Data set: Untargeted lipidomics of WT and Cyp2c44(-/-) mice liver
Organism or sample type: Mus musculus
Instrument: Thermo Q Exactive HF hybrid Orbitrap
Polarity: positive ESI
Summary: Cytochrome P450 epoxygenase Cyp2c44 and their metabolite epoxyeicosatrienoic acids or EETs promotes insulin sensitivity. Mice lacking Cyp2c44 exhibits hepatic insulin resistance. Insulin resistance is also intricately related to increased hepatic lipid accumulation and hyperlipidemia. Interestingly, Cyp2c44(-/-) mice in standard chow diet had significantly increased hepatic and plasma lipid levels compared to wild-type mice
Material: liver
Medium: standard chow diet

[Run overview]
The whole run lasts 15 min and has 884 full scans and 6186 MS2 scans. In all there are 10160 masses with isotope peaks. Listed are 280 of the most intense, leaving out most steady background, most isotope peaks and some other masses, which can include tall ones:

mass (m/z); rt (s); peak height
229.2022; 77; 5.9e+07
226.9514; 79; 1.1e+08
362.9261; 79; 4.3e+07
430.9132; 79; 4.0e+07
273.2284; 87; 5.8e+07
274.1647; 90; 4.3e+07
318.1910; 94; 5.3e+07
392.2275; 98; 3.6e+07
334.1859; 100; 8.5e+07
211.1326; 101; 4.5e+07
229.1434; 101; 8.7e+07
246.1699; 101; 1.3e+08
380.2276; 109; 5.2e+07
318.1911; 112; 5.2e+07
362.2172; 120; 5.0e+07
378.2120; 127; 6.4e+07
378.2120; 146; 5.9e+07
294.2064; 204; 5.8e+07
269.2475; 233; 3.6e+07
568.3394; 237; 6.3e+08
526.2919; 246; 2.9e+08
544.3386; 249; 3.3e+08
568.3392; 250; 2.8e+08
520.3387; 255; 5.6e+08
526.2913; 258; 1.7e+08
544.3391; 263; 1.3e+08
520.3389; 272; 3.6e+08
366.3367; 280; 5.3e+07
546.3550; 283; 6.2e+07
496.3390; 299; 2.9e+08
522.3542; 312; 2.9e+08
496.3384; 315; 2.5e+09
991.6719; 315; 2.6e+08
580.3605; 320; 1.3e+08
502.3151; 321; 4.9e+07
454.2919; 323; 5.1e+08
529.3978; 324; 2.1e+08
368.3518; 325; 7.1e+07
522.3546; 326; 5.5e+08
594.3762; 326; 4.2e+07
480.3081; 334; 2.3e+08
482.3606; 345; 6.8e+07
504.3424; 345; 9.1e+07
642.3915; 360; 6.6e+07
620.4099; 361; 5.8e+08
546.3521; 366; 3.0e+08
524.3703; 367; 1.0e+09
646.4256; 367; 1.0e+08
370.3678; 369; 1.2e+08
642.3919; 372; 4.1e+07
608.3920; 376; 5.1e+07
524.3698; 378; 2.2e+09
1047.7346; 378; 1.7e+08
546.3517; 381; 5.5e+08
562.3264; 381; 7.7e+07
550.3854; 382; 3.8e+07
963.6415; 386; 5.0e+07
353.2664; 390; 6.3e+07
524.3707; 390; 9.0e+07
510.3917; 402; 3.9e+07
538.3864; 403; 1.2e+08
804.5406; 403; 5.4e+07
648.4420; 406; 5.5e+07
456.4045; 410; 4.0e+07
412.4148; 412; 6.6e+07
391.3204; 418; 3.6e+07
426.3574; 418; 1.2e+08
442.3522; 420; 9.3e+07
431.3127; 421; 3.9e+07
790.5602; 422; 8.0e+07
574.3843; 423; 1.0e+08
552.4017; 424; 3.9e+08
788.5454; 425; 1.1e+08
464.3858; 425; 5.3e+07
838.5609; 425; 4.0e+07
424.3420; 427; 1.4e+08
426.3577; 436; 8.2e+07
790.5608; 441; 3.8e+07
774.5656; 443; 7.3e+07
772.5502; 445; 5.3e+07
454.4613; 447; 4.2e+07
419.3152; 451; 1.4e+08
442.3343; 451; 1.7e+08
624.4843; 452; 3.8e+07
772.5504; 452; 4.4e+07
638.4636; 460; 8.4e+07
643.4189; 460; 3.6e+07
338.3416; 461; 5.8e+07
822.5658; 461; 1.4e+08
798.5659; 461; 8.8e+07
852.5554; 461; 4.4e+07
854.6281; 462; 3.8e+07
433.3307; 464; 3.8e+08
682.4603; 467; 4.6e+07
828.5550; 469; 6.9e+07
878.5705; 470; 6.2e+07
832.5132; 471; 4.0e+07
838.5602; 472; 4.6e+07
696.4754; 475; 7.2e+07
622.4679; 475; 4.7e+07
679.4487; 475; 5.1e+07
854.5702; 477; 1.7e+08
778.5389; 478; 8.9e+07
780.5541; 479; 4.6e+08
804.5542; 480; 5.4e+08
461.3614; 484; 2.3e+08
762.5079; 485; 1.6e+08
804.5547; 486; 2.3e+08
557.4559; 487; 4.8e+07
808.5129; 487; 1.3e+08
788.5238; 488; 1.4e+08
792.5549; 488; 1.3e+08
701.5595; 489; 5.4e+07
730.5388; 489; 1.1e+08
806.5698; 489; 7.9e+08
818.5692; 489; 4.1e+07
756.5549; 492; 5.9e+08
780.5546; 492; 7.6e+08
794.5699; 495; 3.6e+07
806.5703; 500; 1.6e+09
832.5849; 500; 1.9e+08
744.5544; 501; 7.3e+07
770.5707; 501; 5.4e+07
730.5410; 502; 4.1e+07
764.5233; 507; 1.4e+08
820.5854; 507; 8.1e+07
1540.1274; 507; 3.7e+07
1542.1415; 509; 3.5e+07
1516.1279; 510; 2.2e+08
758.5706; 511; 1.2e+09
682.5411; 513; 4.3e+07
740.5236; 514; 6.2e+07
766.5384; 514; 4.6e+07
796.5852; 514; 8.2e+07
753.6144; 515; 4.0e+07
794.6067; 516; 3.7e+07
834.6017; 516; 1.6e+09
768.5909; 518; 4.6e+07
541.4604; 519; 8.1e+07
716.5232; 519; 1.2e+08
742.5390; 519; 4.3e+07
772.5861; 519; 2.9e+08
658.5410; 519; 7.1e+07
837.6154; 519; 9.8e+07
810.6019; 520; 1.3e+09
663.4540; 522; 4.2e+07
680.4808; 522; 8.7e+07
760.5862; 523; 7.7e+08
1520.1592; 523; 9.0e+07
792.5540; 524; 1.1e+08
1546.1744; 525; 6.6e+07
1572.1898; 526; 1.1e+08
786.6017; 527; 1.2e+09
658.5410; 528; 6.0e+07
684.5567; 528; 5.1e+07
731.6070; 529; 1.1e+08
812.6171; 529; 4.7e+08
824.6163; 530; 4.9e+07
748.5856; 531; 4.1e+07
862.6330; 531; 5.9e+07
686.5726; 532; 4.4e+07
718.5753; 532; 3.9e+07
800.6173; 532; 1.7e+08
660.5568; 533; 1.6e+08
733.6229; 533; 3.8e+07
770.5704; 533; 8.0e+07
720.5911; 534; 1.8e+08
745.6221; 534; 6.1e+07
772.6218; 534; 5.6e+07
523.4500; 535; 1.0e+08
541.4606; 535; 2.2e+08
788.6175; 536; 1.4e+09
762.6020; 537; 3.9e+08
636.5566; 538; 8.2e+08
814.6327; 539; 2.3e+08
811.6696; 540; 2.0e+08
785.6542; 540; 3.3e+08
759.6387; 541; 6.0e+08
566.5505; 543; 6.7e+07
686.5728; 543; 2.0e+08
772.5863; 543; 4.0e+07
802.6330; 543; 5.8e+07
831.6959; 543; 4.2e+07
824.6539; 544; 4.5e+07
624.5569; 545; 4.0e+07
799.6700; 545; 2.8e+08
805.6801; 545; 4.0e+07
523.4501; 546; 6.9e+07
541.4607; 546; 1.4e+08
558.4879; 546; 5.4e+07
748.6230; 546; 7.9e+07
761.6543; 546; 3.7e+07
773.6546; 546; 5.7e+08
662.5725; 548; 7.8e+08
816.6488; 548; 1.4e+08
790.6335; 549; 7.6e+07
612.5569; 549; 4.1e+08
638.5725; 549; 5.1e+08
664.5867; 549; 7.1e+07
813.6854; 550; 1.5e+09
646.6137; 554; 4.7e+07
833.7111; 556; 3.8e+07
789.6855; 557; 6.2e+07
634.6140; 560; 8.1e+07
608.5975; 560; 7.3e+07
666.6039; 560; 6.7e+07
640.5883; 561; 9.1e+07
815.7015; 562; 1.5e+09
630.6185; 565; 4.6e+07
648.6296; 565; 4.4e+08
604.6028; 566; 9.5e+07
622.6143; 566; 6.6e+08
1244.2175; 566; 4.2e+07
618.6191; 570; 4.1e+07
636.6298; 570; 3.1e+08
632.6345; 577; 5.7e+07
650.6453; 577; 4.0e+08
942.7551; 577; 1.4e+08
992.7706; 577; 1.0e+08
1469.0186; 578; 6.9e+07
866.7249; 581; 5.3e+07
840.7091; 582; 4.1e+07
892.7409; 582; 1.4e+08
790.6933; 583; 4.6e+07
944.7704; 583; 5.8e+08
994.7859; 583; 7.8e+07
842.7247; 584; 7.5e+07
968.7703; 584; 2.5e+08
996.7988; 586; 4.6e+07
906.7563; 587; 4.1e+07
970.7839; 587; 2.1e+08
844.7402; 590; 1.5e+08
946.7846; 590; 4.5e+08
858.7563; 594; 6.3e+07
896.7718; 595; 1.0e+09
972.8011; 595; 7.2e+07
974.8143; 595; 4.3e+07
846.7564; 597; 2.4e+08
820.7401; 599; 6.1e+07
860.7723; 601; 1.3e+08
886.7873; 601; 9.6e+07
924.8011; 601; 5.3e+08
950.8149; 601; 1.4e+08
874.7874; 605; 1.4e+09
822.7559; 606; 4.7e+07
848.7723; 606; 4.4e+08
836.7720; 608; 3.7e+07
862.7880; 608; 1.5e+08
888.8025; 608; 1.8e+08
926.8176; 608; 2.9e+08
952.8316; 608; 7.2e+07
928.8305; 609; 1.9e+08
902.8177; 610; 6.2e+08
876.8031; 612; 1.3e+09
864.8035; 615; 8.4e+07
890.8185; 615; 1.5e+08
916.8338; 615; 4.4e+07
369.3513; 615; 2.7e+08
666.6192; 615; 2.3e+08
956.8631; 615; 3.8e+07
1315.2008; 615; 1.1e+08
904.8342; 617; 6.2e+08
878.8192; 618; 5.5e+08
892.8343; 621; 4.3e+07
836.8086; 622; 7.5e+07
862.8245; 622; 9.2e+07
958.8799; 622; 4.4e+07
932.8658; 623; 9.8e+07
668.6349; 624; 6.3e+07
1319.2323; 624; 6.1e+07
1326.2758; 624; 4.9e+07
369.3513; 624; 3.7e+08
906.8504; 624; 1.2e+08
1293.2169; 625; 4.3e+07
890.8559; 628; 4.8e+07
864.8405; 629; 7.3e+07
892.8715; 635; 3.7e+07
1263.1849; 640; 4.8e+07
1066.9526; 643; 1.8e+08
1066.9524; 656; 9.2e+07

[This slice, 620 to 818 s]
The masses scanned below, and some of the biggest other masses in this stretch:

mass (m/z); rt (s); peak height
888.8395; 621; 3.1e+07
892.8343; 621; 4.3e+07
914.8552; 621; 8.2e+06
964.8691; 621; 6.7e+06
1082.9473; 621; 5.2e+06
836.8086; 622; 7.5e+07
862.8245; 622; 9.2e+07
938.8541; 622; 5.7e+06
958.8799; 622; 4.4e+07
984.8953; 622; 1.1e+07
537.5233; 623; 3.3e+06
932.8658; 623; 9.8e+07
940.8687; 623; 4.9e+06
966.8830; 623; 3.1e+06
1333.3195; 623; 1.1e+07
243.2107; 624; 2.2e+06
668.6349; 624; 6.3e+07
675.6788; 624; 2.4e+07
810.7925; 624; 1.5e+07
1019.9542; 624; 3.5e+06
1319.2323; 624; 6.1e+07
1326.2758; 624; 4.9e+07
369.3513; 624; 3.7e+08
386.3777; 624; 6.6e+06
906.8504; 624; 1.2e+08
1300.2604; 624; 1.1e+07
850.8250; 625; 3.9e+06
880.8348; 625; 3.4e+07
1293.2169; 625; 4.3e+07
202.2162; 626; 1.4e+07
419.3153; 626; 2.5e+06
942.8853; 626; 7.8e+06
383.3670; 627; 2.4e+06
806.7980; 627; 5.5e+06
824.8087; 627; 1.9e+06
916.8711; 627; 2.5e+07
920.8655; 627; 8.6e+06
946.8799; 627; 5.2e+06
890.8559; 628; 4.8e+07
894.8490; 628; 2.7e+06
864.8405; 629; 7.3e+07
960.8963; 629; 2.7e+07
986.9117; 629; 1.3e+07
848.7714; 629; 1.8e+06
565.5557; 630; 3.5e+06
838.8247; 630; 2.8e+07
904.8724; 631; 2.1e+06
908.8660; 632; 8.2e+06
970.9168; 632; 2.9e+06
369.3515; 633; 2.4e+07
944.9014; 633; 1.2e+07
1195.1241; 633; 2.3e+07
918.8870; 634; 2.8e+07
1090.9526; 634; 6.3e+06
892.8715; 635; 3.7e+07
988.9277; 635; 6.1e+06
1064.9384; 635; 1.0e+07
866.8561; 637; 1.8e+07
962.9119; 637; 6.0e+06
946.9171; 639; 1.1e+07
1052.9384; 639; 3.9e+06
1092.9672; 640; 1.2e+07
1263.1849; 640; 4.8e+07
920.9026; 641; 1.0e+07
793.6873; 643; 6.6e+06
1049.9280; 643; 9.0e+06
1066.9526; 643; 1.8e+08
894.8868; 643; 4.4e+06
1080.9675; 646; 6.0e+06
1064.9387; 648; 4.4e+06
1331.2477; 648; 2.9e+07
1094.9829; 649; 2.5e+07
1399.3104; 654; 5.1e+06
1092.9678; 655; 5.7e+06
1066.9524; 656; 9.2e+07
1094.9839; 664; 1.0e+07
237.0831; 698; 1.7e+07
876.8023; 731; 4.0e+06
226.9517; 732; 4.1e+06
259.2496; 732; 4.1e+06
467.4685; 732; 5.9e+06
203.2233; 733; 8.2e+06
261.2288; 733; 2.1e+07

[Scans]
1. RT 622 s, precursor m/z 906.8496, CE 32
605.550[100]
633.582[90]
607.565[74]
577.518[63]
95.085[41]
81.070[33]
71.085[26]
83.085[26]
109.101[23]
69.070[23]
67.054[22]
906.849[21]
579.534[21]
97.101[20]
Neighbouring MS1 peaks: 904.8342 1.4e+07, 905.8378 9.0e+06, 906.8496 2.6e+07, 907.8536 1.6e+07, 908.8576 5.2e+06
triacylglycerol; TG 54:1; C57H108O6; [M+NH4]+.
Peaks:
  906.849: C57H112NO6+ (precursor)
  633.582: C41H77O4+
  607.565: C39H75O4+
  605.550: C39H73O4+
  579.534: C37H71O4+
  577.518: C37H69O4+
  109.101: C8H13+
  97.101: C7H13+
  95.085: C7H11+
  83.085: C6H11+
  81.070: C6H9+
  71.085: C5H11+
  69.070: C5H9+
  67.054: C5H7+

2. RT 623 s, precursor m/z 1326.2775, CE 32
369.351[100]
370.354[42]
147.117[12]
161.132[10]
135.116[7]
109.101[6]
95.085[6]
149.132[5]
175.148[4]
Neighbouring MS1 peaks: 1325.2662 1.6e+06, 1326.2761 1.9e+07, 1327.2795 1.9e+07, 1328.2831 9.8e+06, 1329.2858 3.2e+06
Low-mass fragments fit 161.132 C12H17+, 147.117 C11H15+, 135.116 C10H15+, 109.101 C8H13+, 95.085 C7H11+.

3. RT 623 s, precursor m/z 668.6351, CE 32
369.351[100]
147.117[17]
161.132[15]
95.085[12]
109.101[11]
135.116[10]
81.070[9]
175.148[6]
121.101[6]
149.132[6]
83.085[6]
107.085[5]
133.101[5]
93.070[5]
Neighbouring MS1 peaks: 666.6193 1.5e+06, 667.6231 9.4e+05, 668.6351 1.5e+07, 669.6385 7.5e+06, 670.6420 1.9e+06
[M+NH4]+ of CE 18:1, C45H78O2 (rule-based lipid annotation).
Peaks:
  369.351: C27H45+
  175.148: C13H19+
  161.132: C12H17+
  149.132: C11H17+
  147.117: C11H15+
  135.116: C10H15+
  133.101: C10H13+
  109.101: C8H13+
  107.085: C8H11+
  95.085: C7H11+
  93.070: C7H9+
  83.085: C6H11+
  81.070: C6H9+

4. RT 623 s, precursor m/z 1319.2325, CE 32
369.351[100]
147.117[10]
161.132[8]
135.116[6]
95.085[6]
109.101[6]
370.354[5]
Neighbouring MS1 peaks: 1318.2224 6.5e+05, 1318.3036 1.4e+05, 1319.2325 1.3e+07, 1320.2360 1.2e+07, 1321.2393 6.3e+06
Elutes with scan 3, and the two masses fit one molecule, C45H78O2, as [M+NH4]+ there and [2M+NH4]+ here. Probably CE 18:1, C45H78O2, as [2M+NH4]+. This ion alone may not settle the call. (p = 0.86).
Peaks:
  369.351: C27H45+
  161.132: C12H17+
  147.117: C11H15+
  135.116: C10H15+
  109.101: C8H13+
  95.085: C7H11+

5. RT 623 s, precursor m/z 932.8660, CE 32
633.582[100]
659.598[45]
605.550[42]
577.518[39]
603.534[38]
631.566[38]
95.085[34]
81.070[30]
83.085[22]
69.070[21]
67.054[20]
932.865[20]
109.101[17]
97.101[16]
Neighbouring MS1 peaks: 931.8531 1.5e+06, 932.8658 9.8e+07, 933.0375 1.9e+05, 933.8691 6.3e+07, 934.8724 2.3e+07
[M+NH4]+ of TG 56:2, C59H110O6 (rule-based lipid annotation).
Peaks:
  932.865: C59H114NO6+ (precursor)
  659.598: C43H79O4+
  633.582: C41H77O4+
  631.566: C41H75O4+
  605.550: C39H73O4+
  603.534: C39H71O4+
  577.518: C37H69O4+
  109.101: C8H13+
  97.101: C7H13+
  95.085: C7H11+
  83.085: C6H11+
  81.070: C6H9+
  69.070: C5H9+
  67.054: C5H7+

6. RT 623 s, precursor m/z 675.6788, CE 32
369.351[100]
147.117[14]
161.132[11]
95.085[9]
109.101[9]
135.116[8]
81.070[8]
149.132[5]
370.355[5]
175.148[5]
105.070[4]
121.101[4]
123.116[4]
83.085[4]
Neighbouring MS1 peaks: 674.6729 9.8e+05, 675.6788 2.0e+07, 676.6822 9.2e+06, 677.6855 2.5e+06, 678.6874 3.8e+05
Tentative formulas, best first: C49H87+, score 0.63; C44H87N2O2+, score 0.34. Top candidate: [M+H]+ of C49H86. Assuming C49H87+: assigned product ions: 369.351 C27H45+, 175.148 C13H19+, 161.132 C12H17+, 149.132 C11H17+, 147.117 C11H15+, 135.116 C10H15+, 109.101 C8H13+, 105.070 C8H9+, 95.085 C7H11+, 83.085 C6H11+, 81.070 C6H9+.

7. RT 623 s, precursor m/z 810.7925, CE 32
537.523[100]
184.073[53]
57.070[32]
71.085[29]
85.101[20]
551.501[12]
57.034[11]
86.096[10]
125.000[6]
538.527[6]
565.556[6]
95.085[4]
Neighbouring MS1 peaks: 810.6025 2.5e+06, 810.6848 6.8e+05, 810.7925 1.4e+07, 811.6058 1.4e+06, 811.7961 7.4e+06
Low-mass fragments fit 86.096 C5H12N+, 85.101 C6H13+, 71.085 C5H11+, 57.070 C4H9+, 57.034 C3H5O+.

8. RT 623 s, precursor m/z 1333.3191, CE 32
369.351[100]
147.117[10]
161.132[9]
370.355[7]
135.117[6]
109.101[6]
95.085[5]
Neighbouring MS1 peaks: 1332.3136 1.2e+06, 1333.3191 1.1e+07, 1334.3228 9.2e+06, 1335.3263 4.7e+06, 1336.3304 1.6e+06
Low-mass fragments fit 161.132 C12H17+, 147.117 C11H15+, 135.117 C10H15+, 109.101 C8H13+, 95.085 C7H11+.

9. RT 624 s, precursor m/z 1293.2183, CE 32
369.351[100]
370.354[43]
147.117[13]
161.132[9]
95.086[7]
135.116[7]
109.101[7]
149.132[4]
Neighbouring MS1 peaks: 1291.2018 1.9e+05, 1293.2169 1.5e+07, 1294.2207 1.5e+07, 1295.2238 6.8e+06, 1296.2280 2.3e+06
Low-mass fragments fit 161.132 C12H17+, 147.117 C11H15+, 135.116 C10H15+, 109.101 C8H13+, 95.086 C7H11+.

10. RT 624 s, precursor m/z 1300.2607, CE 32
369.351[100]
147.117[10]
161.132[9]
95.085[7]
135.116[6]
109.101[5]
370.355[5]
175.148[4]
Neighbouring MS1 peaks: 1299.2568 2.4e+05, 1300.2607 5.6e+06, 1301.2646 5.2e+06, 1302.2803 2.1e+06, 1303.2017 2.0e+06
Low-mass fragments fit 161.132 C12H17+, 147.117 C11H15+, 135.116 C10H15+, 109.101 C8H13+, 95.085 C7H11+.

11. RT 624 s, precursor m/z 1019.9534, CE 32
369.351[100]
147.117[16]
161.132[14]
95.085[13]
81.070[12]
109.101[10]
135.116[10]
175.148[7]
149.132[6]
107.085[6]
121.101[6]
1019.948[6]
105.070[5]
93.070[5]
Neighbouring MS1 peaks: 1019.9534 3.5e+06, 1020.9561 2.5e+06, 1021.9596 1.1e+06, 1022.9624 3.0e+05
Low-mass fragments fit 161.132 C12H17+, 149.132 C11H17+, 147.117 C11H15+, 135.116 C10H15+, 109.101 C8H13+, 107.085 C8H11+, 105.070 C8H9+, 95.085 C7H11+, 93.070 C7H9+, 81.070 C6H9+.

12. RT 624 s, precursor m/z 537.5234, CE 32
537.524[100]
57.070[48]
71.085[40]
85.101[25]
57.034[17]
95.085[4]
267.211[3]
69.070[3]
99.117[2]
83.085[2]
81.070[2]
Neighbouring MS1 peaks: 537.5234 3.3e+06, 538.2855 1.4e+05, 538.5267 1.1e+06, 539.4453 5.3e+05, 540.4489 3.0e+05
Best ion formula, uncertain: C35H69O3+. (p = 0.60).
Peaks:
  537.524: C35H69O3+ (precursor)
  99.117: C7H15+
  95.085: C7H11+
  85.101: C6H13+
  83.085: C6H11+
  81.070: C6H9+
  71.085: C5H11+
  69.070: C5H9+
  57.070: C4H9+
  57.034: C3H5O+

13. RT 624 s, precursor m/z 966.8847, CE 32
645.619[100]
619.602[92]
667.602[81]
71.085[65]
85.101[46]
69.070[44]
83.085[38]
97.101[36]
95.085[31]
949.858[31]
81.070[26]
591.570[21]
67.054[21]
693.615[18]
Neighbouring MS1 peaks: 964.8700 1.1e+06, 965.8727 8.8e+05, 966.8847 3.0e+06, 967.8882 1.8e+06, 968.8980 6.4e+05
Ion formula C63H116NO5+; adduct and structure open. This ion alone may not settle the call. (p = 0.96).
Peaks:
  949.858: C63H113O5+ loss of NH3
  693.615: C47H81O3+
  667.602: C45H79O3+
  645.619: C43H81O3+
  619.602: C41H79O3+
  591.570: C39H75O3+
  97.101: C7H13+
  95.085: C7H11+
  85.101: C6H13+
  83.085: C6H11+
  81.070: C6H9+
  71.085: C5H11+
  69.070: C5H9+
  67.054: C5H7+

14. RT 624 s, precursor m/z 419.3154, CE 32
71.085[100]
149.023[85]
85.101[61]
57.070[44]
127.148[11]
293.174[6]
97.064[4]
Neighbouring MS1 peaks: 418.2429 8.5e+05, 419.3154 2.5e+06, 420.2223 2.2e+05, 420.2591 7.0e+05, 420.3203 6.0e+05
Likely formula C26H42O4 ([M+H]+, ion C26H43O4+). (p = 0.96). Likely class: Benzene and substituted derivatives.
Peaks:
  293.174: C17H25O4+
  149.023: C8H5O3+
  127.148: C9H19+
  97.064: C6H9O+
  85.101: C6H13+
  71.085: C5H11+
  57.070: C4H9+

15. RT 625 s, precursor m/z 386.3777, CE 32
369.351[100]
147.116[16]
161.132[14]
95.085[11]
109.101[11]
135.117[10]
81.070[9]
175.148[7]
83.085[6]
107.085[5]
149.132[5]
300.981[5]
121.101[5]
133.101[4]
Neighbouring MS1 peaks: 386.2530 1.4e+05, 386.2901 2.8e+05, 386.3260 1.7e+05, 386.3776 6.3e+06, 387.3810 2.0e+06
Ion formula C27H48N+; adduct and structure open. (p = 1.00). Likely class: Steroids and steroid derivatives.
Peaks:
  369.351: C27H45+ loss of NH3
  175.148: C13H19+
  161.132: C12H17+
  149.132: C11H17+
  147.116: C11H15+
  135.117: C10H15+
  133.101: C10H13+
  109.101: C8H13+
  107.085: C8H11+
  95.085: C7H11+
  83.085: C6H11+
  81.070: C6H9+

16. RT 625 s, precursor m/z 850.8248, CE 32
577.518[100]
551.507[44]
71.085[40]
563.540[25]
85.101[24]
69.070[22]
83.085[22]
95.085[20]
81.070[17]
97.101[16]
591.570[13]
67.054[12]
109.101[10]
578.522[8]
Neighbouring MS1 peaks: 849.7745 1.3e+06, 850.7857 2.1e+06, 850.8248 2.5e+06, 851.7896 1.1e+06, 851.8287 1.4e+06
Best ion formula, uncertain: C54H108NO5+. A better scan would help confirm this. (p = 0.78).
Peaks:
  591.570: C39H75O3+
  563.540: C37H71O3+
  109.101: C8H13+
  97.101: C7H13+
  95.085: C7H11+
  85.101: C6H13+
  83.085: C6H11+
  81.070: C6H9+
  71.085: C5H11+
  69.070: C5H9+
  67.054: C5H7+

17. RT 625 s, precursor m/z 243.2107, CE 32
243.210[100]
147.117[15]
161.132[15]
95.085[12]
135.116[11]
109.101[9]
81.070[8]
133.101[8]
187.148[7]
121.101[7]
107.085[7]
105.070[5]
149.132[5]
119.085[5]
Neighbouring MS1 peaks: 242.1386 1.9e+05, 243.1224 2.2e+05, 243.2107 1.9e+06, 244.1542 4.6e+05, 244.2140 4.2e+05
Ion formula C18H27+; adduct and structure open. (p = 1.00).
Peaks:
  243.210: C18H27+ (precursor)
  187.148: C14H19+ loss of C4H8
  161.132: C12H17+ loss of C6H10
  149.132: C11H17+ loss of C7H10
  147.117: C11H15+ loss of C7H12
  135.116: C10H15+
  133.101: C10H13+
  119.085: C9H11+
  109.101: C8H13+
  107.085: C8H11+
  105.070: C8H9+
  95.085: C7H11+
  81.070: C6H9+

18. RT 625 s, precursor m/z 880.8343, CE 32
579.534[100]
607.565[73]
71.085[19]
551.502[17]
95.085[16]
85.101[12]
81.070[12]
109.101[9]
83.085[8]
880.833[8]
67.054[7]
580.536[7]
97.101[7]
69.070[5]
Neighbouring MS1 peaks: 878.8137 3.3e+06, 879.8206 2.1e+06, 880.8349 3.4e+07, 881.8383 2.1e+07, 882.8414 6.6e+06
Level 3: TG 52:0 | C55H106O6 | [M+NH4]+. Sum composition; the individual chains are not resolved.
Peaks:
  880.833: C55H110NO6+ (precursor)
  607.565: C39H75O4+
  579.534: C37H71O4+
  551.502: C35H67O4+
  109.101: C8H13+
  97.101: C7H13+
  95.085: C7H11+
  85.101: C6H13+
  83.085: C6H11+
  81.070: C6H9+
  71.085: C5H11+
  69.070: C5H9+
  67.054: C5H7+

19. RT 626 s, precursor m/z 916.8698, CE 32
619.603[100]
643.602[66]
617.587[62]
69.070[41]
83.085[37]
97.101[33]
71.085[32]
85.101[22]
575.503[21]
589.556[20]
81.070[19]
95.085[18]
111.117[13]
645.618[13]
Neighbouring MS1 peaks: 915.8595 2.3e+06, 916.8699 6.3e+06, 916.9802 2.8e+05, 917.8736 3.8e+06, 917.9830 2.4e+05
Best ion formula, uncertain: C59H114NO5+.
Peaks:
  645.618: C43H81O3+
  643.602: C43H79O3+
  619.603: C41H79O3+
  617.587: C41H77O3+
  589.556: C39H73O3+
  575.503: C37H67O4+
  111.117: C8H15+
  97.101: C7H13+
  95.085: C7H11+
  85.101: C6H13+
  83.085: C6H11+
  81.070: C6H9+
  71.085: C5H11+
  69.070: C5H9+

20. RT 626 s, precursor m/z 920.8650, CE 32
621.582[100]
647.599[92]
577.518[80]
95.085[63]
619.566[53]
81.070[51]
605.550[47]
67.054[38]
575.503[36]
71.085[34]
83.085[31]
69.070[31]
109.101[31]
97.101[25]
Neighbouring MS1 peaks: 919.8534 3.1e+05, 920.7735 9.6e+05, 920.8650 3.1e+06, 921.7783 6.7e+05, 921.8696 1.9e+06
triacylglycerol; TG 55:1; C58H110O6; [M+NH4]+.
Peaks:
  647.599: C42H79O4+
  621.582: C40H77O4+
  619.566: C40H75O4+
  605.550: C39H73O4+
  577.518: C37H69O4+
  109.101: C8H13+
  97.101: C7H13+
  95.085: C7H11+
  83.085: C6H11+
  81.070: C6H9+
  71.085: C5H11+
  69.070: C5H9+
  67.054: C5H7+

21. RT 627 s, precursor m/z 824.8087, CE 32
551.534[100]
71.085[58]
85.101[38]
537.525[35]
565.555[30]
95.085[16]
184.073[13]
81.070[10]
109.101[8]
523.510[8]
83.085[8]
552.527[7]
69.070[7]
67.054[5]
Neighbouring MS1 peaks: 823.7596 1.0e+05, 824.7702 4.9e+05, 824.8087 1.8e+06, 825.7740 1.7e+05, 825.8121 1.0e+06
Ion formula C52H106NO5+; adduct and structure open. (p = 0.97). Likely class: Glycerolipids.
Peaks:
  565.555: C37H73O3+
  537.525: C35H69O3+
  523.510: C34H67O3+
  109.101: C8H13+
  95.085: C7H11+
  85.101: C6H13+
  83.085: C6H11+
  81.070: C6H9+
  71.085: C5H11+
  69.070: C5H9+
  67.054: C5H7+

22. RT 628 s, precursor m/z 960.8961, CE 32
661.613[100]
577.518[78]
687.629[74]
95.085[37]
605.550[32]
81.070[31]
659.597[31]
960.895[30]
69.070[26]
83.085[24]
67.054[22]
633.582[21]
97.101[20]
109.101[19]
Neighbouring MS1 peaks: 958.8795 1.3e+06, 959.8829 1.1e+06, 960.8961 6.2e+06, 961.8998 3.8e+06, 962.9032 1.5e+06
[M+NH4]+ of TG 58:2, C61H114O6 (rule-based lipid annotation).
Peaks:
  960.895: C61H118NO6+ (precursor)
  687.629: C45H83O4+
  661.613: C43H81O4+
  659.597: C43H79O4+
  633.582: C41H77O4+
  605.550: C39H73O4+
  577.518: C37H69O4+
  109.101: C8H13+
  97.101: C7H13+
  95.085: C7H11+
  83.085: C6H11+
  81.070: C6H9+
  69.070: C5H9+
  67.054: C5H7+

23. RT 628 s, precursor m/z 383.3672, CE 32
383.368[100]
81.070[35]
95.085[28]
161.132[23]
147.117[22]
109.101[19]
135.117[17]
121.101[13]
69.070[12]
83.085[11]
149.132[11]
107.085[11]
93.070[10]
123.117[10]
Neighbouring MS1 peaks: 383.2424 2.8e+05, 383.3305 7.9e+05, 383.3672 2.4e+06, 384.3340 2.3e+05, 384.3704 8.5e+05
Ion formula C28H47+; adduct and structure open. (p = 1.00). Likely class: Steroids and steroid derivatives.
Ranked candidates:
  Campesterol, CC(C)C(C)CCC(C)C1CCC2C3CC=C4CC(O)CCC4(C)C3CCC12C as [M+H-H2O]+ 0.26
  6alpha-hydroxycampestanol, CC(C)C(C)CCC(C)C1CCC2C3CC(O)C4CC(O)CCC4(C)C3CCC12C as [M+H-2H2O]+ 0.04
  something else 0.70
Peaks:
  383.368: C28H47+ (precursor)
  161.132: C12H17+
  149.132: C11H17+
  147.117: C11H15+
  135.117: C10H15+
  109.101: C8H13+
  107.085: C8H11+
  95.085: C7H11+
  93.070: C7H9+
  83.085: C6H11+
  81.070: C6H9+
  69.070: C5H9+

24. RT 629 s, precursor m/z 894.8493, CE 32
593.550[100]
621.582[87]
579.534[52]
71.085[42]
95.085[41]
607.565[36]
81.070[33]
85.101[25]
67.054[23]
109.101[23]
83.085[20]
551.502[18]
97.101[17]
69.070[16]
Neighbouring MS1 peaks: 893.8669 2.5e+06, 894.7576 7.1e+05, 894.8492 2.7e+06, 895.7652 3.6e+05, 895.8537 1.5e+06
[M+NH4]+ of TG 53:0, C56H108O6 (rule-based lipid annotation).
Peaks:
  621.582: C40H77O4+
  607.565: C39H75O4+
  593.550: C38H73O4+
  579.534: C37H71O4+
  551.502: C35H67O4+
  109.101: C8H13+
  97.101: C7H13+
  95.085: C7H11+
  85.101: C6H13+
  83.085: C6H11+
  81.070: C6H9+
  71.085: C5H11+
  69.070: C5H9+
  67.054: C5H7+

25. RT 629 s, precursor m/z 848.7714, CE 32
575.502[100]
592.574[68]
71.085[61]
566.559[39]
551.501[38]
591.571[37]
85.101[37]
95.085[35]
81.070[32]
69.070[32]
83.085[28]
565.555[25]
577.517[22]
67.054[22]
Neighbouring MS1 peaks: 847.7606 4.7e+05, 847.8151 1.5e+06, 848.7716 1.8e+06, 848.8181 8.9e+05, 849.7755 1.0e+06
Level 3: TG 50:2 | C53H98O6 | [M+NH4]+. Only the total of carbons and double bonds is known.
Peaks:
  591.571: C39H75O3+
  577.517: C37H69O4+
  575.502: C37H67O4+
  565.555: C37H73O3+
  551.501: C35H67O4+
  95.085: C7H11+
  85.101: C6H13+
  83.085: C6H11+
  81.070: C6H9+
  71.085: C5H11+
  69.070: C5H9+
  67.054: C5H7+

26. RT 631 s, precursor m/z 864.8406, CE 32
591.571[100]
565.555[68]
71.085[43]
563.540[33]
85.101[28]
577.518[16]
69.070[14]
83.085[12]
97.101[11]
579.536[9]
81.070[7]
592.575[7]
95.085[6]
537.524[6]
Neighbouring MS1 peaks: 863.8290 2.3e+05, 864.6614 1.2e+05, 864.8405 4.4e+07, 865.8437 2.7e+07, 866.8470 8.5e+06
Likely formula C55H106O5 ([M+NH4]+, ion C55H110NO5+). (p = 0.99). Likely class: Glycerolipids.
Peaks:
  591.571: C39H75O3+
  579.536: C37H71O4+
  565.555: C37H73O3+
  563.540: C37H71O3+
  537.524: C35H69O3+
  97.101: C7H13+
  95.085: C7H11+
  85.101: C6H13+
  83.085: C6H11+
  81.070: C6H9+
  71.085: C5H11+
  69.070: C5H9+

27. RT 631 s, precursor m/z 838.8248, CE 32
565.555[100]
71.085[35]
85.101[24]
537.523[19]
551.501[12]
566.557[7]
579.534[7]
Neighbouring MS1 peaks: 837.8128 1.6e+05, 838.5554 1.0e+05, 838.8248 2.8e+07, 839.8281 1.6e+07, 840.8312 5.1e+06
Best ion formula, uncertain: C53H108NO5+.
Peaks:
  565.555: C37H73O3+
  537.523: C35H69O3+
  85.101: C6H13+
  71.085: C5H11+

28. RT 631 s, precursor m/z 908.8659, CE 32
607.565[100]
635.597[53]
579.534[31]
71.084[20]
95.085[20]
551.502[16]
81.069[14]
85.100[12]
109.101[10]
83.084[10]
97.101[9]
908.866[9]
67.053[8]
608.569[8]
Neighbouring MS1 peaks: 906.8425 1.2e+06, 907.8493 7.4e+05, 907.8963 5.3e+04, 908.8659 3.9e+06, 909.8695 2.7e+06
Level 3: TG 54:0 | C57H110O6 | [M+NH4]+.
Peaks:
  908.866: C57H114NO6+ (precursor)
  635.597: C41H79O4+
  607.565: C39H75O4+
  579.534: C37H71O4+
  551.502: C35H67O4+
  109.101: C8H13+
  97.101: C7H13+
  95.085: C7H11+
  83.084: C6H11+
  81.069: C6H9+
  71.084: C5H11+
  67.053: C5H7+

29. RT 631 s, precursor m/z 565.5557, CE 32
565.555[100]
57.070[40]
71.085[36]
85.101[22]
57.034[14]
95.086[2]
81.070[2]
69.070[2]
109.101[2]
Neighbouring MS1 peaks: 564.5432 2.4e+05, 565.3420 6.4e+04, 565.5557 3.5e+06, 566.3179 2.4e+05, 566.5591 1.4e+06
Elutes with scan 26, which has this ion among its fragments, so it may be a piece formed before the scan. From this scan alone: Tentative formulas, best first: C37H73O3+, score 0.79. Top candidate: [M+H]+ of C37H72O3. Assuming C37H73O3+: peaks explained: 109.101 C8H13+, 95.086 C7H11+, 85.101 C6H13+, 81.070 C6H9+, 71.085 C5H11+, 69.070 C5H9+, 57.070 C4H9+, 57.034 C3H5O+.

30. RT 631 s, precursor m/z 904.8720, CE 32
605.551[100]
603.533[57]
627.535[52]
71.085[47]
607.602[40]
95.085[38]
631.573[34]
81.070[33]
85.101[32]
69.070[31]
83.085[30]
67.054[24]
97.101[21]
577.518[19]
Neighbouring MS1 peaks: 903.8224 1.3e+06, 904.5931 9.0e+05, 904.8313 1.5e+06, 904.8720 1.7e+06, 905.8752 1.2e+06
Low-mass fragments fit 97.101 C7H13+, 95.085 C7H11+, 85.101 C6H13+, 83.085 C6H11+, 81.070 C6H9+, 71.085 C5H11+, 69.070 C5H9+, 67.054 C5H7+. The spectrum may be mixed.

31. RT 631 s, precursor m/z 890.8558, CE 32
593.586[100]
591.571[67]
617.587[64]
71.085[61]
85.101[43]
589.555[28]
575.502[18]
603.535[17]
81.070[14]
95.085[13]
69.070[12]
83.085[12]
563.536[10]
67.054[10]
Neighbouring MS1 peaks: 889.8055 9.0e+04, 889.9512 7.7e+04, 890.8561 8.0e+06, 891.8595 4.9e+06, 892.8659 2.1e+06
Best ion formula, uncertain: C57H112NO5+.
Peaks:
  617.587: C41H77O3+
  593.586: C39H77O3+
  591.571: C39H75O3+
  589.555: C39H73O3+
  563.536: C37H71O3+
  95.085: C7H11+
  85.101: C6H13+
  83.085: C6H11+
  81.070: C6H9+
  71.085: C5H11+
  69.070: C5H9+
  67.054: C5H7+

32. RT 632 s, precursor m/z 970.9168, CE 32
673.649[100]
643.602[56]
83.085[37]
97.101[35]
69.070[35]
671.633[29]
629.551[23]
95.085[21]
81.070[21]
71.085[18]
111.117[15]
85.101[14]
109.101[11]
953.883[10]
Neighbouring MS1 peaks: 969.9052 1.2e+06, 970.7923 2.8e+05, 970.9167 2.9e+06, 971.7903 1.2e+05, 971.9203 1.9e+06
Best ion formula, uncertain: C63H120NO5+. This ion alone may not settle the call. (p = 0.80).
Peaks:
  953.883: C63H117O5+ loss of NH3
  673.649: C45H85O3+
  671.633: C45H83O3+
  643.602: C43H79O3+
  629.551: C41H73O4+
  111.117: C8H15+
  109.101: C8H13+
  97.101: C7H13+
  95.085: C7H11+
  85.101: C6H13+
  83.085: C6H11+
  81.070: C6H9+
  71.085: C5H11+
  69.070: C5H9+

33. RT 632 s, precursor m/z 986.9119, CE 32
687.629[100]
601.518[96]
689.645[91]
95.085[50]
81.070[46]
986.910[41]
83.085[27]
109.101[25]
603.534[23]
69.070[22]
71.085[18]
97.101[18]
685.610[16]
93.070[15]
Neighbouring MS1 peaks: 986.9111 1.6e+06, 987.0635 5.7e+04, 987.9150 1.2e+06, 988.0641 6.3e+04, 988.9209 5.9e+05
triacylglycerol; TG 60:3; C63H116O6; [M+NH4]+. Sum composition; the individual chains are not resolved.
Peaks:
  986.910: C63H120NO6+ (precursor)
  689.645: C45H85O4+
  687.629: C45H83O4+
  685.610: C45H81O4+
  603.534: C39H71O4+
  601.518: C39H69O4+
  109.101: C8H13+
  97.101: C7H13+
  95.085: C7H11+
  93.070: C7H9+
  83.085: C6H11+
  81.070: C6H9+
  71.085: C5H11+
  69.070: C5H9+

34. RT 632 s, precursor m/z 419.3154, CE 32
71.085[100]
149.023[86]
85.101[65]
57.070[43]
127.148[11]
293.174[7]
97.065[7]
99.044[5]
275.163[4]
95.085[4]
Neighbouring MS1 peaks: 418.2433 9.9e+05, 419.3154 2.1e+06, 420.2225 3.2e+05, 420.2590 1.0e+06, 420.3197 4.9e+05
Likely formula C26H42O4 ([M+H]+, ion C26H43O4+). (p = 0.95). Likely class: Benzene and substituted derivatives.
Peaks:
  293.174: C17H25O4+
  275.163: C17H23O3+
  149.023: C8H5O3+
  127.148: C9H19+
  99.044: C5H7O2+
  97.065: C6H9O+
  95.085: C7H11+
  85.101: C6H13+
  71.085: C5H11+
  57.070: C4H9+

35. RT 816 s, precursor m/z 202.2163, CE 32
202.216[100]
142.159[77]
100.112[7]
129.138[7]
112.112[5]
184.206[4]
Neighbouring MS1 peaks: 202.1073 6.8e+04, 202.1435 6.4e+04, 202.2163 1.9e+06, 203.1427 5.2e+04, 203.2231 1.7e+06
Likely formula C12H27NO ([M+H]+, ion C12H28NO+). (p = 0.97). Likely class: Organonitrogen compounds.
Ranked candidates for C12H27NO [M+H]+:
  4-(dibutylamino)butan-2-ol, CCCCN(CCCC)CCC(C)O (in silico) 0.16
  something else 0.84
Peaks:
  202.216: C12H28NO+ (precursor)
  184.206: C12H26N+ loss of H2O
  142.159: C9H20N+ loss of C3H8O
  100.112: C6H14N+

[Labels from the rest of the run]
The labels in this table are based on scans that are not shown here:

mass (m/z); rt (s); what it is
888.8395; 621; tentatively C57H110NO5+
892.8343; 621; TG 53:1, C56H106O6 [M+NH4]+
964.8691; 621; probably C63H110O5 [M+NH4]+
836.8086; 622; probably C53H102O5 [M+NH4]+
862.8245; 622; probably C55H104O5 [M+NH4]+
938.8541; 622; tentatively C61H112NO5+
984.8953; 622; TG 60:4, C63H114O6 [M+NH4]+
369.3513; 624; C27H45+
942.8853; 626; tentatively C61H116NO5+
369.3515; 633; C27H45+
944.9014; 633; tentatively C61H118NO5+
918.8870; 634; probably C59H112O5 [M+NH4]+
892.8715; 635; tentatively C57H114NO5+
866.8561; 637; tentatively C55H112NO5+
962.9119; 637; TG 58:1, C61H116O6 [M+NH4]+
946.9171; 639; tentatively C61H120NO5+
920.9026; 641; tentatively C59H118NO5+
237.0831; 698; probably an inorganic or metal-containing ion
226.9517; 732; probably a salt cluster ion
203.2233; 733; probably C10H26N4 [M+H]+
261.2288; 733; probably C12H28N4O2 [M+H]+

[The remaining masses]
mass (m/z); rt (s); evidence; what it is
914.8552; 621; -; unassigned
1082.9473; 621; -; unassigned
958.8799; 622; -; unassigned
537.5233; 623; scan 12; tentatively C35H69O3+
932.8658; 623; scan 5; TG 56:2, C59H110O6 [M+NH4]+
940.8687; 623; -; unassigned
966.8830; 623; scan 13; probably C63H116NO5+
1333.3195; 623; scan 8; unassigned
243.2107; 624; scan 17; C18H27+
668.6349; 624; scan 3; CE 18:1, C45H78O2 [M+NH4]+
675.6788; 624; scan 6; unassigned
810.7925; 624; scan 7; unassigned
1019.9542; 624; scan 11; unassigned
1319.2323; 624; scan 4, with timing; probably [2M+NH4]+ of the molecule that gives 668.6349 (CE 18:1)
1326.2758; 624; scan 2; unassigned
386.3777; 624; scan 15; C27H48N+
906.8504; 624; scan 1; TG 54:1, C57H108O6 [M+NH4]+
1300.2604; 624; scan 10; unassigned
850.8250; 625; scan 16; tentatively C54H108NO5+
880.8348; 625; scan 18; TG 52:0, C55H106O6 [M+NH4]+
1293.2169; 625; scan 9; unassigned
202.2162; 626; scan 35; probably C12H27NO [M+H]+
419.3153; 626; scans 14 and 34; probably C26H42O4 [M+H]+
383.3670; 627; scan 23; C28H47+
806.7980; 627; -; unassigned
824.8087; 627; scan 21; C52H106NO5+
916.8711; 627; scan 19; tentatively C59H114NO5+
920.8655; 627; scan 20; TG 55:1, C58H110O6 [M+NH4]+
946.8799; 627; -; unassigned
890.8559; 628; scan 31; tentatively C57H112NO5+
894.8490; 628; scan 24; TG 53:0, C56H108O6 [M+NH4]+
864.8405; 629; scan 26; probably C55H106O5 [M+NH4]+
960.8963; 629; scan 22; TG 58:2, C61H114O6 [M+NH4]+
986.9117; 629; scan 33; TG 60:3, C63H116O6 [M+NH4]+
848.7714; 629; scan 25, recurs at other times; TG 50:2, C53H98O6 [M+NH4]+ (perhaps background, or a peak's tail)
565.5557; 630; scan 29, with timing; probably an in-source fragment of the molecule that gives 864.8405 (C55H106O5)
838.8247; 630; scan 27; tentatively C53H108NO5+
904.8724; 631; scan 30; unassigned
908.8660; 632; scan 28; TG 54:0, C57H110O6 [M+NH4]+
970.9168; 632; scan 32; tentatively C63H120NO5+
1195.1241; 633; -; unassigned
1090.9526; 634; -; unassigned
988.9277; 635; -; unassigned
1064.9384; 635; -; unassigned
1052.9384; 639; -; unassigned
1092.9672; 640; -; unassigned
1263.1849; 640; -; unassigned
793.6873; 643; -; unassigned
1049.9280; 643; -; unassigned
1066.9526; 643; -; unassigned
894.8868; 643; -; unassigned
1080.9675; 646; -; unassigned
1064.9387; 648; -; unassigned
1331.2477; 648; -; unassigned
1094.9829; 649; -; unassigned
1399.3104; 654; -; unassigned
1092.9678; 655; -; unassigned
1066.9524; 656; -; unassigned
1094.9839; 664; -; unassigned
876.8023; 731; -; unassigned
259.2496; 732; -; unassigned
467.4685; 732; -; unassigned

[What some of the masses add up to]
- At 624 s, 2 masses probably come from one molecule, CE 18:1 (C45H78O2): 668.6349 [M+NH4]+ and 1319.2323 [2M+NH4]+.
- At 629 s, 2 masses probably come from one molecule, C55H106O5: 864.8405 [M+NH4]+ and 565.5557 fragment.